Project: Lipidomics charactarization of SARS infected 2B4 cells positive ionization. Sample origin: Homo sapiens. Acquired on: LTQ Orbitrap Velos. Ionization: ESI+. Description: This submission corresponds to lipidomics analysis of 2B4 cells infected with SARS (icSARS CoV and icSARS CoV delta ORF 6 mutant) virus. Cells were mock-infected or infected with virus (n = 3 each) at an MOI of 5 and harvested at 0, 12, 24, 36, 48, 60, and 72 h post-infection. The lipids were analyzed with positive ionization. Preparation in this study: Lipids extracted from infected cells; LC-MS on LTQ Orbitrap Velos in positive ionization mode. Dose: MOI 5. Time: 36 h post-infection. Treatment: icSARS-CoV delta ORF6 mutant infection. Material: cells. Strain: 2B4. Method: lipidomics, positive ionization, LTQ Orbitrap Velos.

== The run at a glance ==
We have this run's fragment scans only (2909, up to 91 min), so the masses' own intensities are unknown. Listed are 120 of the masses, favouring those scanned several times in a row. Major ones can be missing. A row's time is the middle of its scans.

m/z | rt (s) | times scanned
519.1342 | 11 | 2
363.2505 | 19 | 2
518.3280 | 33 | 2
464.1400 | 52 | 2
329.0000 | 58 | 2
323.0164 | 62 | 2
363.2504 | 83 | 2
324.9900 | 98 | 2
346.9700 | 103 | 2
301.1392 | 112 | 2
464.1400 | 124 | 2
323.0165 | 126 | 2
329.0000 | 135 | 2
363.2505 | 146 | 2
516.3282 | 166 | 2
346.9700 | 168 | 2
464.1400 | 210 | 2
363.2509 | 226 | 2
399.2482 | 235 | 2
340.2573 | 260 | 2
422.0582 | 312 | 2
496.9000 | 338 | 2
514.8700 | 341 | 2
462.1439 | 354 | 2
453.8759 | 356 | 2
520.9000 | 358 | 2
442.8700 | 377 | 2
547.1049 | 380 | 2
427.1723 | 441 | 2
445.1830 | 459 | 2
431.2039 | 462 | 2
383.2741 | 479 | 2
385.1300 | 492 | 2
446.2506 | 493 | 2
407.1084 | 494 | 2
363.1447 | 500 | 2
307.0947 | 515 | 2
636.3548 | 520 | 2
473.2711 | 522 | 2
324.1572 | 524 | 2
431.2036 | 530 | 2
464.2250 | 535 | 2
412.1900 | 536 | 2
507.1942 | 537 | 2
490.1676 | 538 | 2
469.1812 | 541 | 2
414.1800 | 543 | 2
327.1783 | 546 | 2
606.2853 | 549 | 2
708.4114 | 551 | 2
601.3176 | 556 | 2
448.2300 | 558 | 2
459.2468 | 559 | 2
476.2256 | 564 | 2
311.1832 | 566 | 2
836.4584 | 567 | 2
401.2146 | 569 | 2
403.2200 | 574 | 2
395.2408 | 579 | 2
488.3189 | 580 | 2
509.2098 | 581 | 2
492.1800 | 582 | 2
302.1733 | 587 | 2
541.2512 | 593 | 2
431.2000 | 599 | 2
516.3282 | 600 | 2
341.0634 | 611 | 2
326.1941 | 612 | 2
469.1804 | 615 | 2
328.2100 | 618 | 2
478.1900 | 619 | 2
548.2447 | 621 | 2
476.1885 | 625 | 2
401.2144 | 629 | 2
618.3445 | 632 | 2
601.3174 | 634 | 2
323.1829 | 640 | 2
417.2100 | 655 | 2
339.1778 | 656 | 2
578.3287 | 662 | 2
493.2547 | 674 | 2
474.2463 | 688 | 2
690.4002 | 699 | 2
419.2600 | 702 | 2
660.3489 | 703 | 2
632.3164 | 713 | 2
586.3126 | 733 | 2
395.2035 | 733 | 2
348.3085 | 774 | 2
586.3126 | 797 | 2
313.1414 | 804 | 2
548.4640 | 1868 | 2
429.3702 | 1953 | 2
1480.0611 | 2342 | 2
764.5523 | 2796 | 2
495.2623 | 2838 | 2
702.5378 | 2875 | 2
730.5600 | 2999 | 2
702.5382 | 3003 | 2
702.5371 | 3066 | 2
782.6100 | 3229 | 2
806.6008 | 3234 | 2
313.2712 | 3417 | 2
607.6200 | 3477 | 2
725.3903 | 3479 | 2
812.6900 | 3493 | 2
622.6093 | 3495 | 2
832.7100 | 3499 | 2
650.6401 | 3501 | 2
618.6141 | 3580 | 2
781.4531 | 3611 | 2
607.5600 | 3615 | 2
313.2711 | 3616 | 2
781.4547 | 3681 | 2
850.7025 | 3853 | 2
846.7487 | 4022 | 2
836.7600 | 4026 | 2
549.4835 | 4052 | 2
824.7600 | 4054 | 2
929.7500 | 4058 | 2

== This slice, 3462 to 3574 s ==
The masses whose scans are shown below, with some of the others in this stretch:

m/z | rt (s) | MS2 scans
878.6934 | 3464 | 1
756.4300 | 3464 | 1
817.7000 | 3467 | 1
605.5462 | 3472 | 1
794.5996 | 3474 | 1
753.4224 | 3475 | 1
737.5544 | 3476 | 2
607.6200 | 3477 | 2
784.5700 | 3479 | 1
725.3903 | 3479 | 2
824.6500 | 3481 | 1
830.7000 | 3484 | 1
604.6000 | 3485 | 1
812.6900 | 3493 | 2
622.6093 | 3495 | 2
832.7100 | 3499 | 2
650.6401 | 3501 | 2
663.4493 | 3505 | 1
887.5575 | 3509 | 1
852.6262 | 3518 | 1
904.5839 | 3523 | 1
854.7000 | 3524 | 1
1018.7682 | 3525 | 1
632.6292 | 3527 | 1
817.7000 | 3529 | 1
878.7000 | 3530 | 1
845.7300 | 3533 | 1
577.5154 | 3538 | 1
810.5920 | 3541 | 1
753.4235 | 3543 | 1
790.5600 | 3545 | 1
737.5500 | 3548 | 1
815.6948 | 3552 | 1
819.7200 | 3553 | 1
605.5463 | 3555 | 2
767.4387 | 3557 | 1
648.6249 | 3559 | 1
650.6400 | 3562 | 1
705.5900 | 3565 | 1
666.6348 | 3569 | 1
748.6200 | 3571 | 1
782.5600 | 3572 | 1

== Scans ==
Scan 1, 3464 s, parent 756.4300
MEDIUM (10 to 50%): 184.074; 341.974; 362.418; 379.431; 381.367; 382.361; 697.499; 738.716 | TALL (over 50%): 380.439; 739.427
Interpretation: Ranked ion formulas (unconfirmed): C35H66NO16+, score 0.11.

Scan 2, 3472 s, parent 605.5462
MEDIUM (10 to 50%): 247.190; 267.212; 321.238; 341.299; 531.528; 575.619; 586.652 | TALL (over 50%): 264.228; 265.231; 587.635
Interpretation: Tentative composition C39H73O4+. A better scan would help confirm this. Much of the strong signal is not assigned to this ion.

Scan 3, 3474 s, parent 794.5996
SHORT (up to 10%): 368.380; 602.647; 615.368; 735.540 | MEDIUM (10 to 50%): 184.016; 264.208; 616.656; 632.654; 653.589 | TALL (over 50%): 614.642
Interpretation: Composition C46H85NO7P+; not identified further. A better scan would help confirm this.

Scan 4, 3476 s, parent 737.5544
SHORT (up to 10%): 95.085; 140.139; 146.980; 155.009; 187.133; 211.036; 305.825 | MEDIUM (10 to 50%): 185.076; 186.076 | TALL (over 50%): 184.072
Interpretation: Likely the lipid SM 37:5;O2 (C42H77N2O6P, [M+H]+).
Peak assignments:
184.072 C5H15NO4P+
95.085 C7H11+

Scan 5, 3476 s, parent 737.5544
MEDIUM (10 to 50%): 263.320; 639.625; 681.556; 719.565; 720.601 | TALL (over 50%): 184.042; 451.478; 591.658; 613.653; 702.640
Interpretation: Tentative composition C42H78N2O6P+. A better scan would help confirm this. Much of the strong signal is not assigned to this ion.

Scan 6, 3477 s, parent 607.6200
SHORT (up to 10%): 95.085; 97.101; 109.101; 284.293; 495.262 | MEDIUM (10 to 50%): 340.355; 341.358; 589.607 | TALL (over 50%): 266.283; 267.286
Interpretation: Tentative composition C40H80NO2+. The selected precursor is its M+1 isotope peak.

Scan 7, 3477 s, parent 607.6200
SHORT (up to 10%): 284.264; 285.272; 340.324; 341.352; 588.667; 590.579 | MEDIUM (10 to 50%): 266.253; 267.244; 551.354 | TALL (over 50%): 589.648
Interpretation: Tentative composition C40H80NO2+. The selected precursor is its M+1 isotope peak.

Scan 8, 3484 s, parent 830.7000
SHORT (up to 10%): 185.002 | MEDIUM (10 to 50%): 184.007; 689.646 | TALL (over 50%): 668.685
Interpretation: Likely formula C48H95NO9 ([M+H]+, ion C48H96NO9+). A better scan would help confirm this.
Peak assignments:
689.646 C45H85O4+
668.685 C43H90NO3+
184.007 C3H6NO8+

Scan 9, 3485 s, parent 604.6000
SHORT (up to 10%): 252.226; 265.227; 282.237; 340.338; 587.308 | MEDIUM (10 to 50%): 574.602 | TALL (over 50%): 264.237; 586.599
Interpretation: Tentative composition C40H78NO2+. A better scan would help confirm this. Much of the strong signal is not assigned to this ion.

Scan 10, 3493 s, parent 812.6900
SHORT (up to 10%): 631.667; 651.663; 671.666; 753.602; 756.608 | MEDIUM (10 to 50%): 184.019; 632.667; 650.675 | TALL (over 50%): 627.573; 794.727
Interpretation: Tentative composition C48H94NO8+. A better scan would help confirm this.
Peak assignments:
671.666 C46H87O2+
651.663 C43H87O3+
650.675 C43H88NO2+
632.667 C43H86NO+
631.667 C44H87O+

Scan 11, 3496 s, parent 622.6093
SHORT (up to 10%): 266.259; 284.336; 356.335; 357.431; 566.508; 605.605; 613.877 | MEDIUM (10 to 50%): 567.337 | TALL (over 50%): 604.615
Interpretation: Composition C40H80NO3+; not identified further. A better scan would help confirm this.

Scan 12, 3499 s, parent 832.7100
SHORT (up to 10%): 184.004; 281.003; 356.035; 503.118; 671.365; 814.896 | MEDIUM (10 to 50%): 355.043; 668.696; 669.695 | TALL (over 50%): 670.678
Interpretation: Likely the lipid HexCer 42:0;O3 (C48H95NO9, [M+H]+). The selected precursor is its M+2 isotope peak.

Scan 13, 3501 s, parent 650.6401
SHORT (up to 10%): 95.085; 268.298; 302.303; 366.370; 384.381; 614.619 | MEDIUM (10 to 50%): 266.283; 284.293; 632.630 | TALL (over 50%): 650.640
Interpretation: A weak lead: Cer 42:1;O2, C42H83NO3, [M+H]+.
Peak assignments:
650.640 C42H84NO3+ precursor
632.630 C42H82NO2+ loss of H2O
614.619 C42H80NO+ loss of 2 H2O
384.381 C24H50NO2+
366.370 C24H48NO+
302.303 C18H40NO2+
284.293 C18H38NO+
268.298 C18H38N+
266.283 C18H36N+
95.085 C7H11+

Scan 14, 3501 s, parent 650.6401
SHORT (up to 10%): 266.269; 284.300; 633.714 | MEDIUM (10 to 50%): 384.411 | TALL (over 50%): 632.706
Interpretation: Composition C42H84NO3+; not identified further. A better scan would help confirm this.

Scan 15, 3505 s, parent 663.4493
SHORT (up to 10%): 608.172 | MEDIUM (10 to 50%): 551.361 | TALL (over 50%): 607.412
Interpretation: Composition C42H64O4P+; not identified further. A better scan would help confirm this.

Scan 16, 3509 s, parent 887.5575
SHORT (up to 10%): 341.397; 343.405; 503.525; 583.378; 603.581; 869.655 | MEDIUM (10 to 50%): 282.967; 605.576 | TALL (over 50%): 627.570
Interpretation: Likely formula C45H85O13P ([M+Na]+, ion C45H85NaO13P+). Class: Glycerophospholipids. A better scan would help confirm this.

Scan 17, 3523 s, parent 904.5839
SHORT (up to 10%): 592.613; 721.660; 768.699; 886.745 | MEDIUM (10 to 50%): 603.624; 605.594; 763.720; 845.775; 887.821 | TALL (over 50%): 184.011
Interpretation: A weak lead: PI 38:4, C47H83O13P, [M+NH4]+. A better scan would help confirm this.
Peak assignments:
605.594 C44H77+

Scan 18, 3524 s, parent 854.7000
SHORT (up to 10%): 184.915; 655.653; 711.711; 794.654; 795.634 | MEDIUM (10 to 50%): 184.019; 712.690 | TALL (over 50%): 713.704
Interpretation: Tentative composition C50H97NO7P+. A better scan would help confirm this.

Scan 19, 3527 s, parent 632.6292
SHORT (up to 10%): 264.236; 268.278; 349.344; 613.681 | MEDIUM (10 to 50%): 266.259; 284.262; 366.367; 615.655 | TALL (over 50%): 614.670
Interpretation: Composition C42H82NO2+; not identified further. A better scan would help confirm this.

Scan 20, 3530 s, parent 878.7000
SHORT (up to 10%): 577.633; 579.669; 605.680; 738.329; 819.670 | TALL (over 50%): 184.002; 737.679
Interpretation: Tentative composition C52H97NO7P+. A better scan would help confirm this.
Peak assignments:
737.679 C50H89O3+

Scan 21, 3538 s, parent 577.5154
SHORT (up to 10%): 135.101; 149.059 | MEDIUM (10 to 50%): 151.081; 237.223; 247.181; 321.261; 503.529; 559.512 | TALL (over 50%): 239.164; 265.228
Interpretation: Composition C37H69O4+; not identified further. A better scan would help confirm this.

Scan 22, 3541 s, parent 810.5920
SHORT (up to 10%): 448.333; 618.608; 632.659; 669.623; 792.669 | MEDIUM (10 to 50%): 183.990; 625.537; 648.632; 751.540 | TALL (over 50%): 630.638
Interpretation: Tentative composition C46H85NO8P+. A better scan would help confirm this.

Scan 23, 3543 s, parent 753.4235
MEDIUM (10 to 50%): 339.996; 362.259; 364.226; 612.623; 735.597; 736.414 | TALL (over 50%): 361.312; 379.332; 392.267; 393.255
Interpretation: Ranked ion formulas (unconfirmed): C36H65O16+, score 0.17.

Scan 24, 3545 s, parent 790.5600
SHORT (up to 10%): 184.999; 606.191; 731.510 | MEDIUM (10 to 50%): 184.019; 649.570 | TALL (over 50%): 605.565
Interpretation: Tentative composition C46H81NO7P+.
Peak assignments:
184.999 C7H6O4P+

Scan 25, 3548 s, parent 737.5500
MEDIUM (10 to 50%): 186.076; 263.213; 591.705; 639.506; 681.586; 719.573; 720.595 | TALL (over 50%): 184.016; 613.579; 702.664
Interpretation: Tentative composition C42H78N2O6P+. A better scan would help confirm this.

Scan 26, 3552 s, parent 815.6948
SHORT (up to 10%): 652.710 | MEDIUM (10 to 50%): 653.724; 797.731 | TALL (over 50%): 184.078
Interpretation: Tentative composition C47H96N2O6P+. Much of the strong signal is not assigned to this ion.

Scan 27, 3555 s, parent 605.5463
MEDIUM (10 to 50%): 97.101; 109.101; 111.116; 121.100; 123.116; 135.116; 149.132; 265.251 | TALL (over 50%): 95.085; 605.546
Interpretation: Likely formula C39H74O5 ([M+H-H2O]+, ion C39H73O4+). Class: Glycerolipids.
Peak assignments:
605.546 C39H73O4+ precursor
265.251 C18H33O+
149.132 C11H17+
135.116 C10H15+
123.116 C9H15+
121.100 C9H13+
111.116 C8H15+
109.101 C8H13+
97.101 C7H13+
95.085 C7H11+

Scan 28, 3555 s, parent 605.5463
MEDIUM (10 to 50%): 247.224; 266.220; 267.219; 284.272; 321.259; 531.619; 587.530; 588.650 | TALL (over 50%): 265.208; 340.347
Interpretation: Composition C39H73O4+; not identified further. A better scan would help confirm this.

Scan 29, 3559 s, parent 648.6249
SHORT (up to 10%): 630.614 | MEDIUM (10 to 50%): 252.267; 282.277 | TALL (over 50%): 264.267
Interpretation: Fragments are those of a ceramide. Mass fits Cer 18:1;O2/24:1, C42H81NO3, as [M+H]+.
Peak assignments:
282.277 C18H36NO+
264.267 C18H34N+
252.267 C17H34N+

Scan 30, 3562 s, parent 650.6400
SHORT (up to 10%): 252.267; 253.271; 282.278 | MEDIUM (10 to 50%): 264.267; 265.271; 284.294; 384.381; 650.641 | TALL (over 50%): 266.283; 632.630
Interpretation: [M+H]+ of Cer 42:1;O2, C42H83NO3.
Peak assignments:
650.641 C42H84NO3+ precursor
632.630 C42H82NO2+ loss of H2O
384.381 C24H50NO2+
284.294 C18H38NO+
282.278 C18H36NO+
266.283 C18H36N+
264.267 C18H34N+
252.267 C17H34N+

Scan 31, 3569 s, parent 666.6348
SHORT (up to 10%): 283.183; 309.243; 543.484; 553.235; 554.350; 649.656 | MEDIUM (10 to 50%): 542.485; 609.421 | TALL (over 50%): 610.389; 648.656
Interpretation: Tentative composition C42H84NO4+. Much of the strong signal is not assigned to this ion.

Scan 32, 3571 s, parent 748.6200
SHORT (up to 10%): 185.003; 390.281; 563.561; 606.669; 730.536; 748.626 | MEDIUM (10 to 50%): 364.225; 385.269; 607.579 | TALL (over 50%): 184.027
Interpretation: Tentative composition C42H87NO7P+. A better scan would help confirm this.

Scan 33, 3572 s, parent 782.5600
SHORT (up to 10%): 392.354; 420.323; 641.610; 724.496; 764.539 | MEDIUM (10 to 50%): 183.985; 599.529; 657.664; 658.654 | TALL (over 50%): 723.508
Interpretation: A weak lead: PC O-34:2;O, C42H82NO8P, [M+Na]+. A better scan would help confirm this.
Peak assignments:
641.610 C40H81O5+

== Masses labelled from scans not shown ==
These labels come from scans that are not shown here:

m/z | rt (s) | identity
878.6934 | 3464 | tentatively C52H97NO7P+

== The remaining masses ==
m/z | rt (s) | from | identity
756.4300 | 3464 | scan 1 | unknown
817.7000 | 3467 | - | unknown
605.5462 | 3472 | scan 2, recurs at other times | tentatively C39H73O4+ (the spectrum may be mixed) (perhaps background, or a peak's tail)
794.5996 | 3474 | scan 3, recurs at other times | probably C46H85NO7P+ (perhaps background, or a peak's tail)
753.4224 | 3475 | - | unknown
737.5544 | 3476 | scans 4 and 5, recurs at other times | likely SM 37:5;O2, C42H77N2O6P [M+H]+ (perhaps background, or a peak's tail)
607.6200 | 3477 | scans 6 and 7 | perhaps an isotope peak of C40H80NO2+
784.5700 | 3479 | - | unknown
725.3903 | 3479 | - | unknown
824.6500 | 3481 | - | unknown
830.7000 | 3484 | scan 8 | probably C48H95NO9 [M+H]+
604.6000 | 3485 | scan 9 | tentatively C40H78NO2+ (the spectrum may be mixed)
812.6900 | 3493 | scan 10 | tentatively C48H94NO8+
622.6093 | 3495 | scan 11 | probably C40H80NO3+
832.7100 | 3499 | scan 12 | perhaps an isotope peak of C48H96NO9+
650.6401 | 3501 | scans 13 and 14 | tentatively Cer 42:1;O2, C42H83NO3 [M+H]+
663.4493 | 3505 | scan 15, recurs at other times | probably C42H64O4P+ (perhaps background, or a peak's tail)
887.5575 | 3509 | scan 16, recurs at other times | probably C45H85O13P [M+Na]+ (perhaps background, or a peak's tail)
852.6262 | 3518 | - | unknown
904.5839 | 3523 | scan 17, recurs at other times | tentatively PI 38:4, C47H83O13P [M+NH4]+ (perhaps background, or a peak's tail)
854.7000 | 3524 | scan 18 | tentatively C50H97NO7P+
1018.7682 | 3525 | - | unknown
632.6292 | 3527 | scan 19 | probably C42H82NO2+
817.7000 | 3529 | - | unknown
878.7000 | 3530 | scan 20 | tentatively C52H97NO7P+
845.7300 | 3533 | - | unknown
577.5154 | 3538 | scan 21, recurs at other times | probably C37H69O4+ (perhaps background, or a peak's tail)
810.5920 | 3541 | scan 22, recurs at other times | tentatively C46H85NO8P+ (perhaps background, or a peak's tail)
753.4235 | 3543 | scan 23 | unknown
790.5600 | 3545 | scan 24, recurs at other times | tentatively C46H81NO7P+ (perhaps background, or a peak's tail)
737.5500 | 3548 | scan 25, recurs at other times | tentatively C42H78N2O6P+ (perhaps background, or a peak's tail)
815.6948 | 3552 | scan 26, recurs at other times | tentatively C47H96N2O6P+ (the spectrum may be mixed) (perhaps background, or a peak's tail)
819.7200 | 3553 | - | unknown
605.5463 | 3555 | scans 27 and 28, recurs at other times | probably C39H74O5 [M+H-H2O]+ (perhaps background, or a peak's tail)
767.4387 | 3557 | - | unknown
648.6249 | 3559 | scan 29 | Cer 18:1;O2/24:1, C42H81NO3 [M+H]+
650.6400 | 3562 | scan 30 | Cer 42:1;O2, C42H83NO3 [M+H]+
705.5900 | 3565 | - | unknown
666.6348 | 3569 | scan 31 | tentatively C42H84NO4+ (the spectrum may be mixed)
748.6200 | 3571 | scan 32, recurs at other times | tentatively C42H87NO7P+ (perhaps background, or a peak's tail)
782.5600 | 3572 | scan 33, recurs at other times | tentatively PC O-34:2;O, C42H82NO8P [M+Na]+ (perhaps background, or a peak's tail)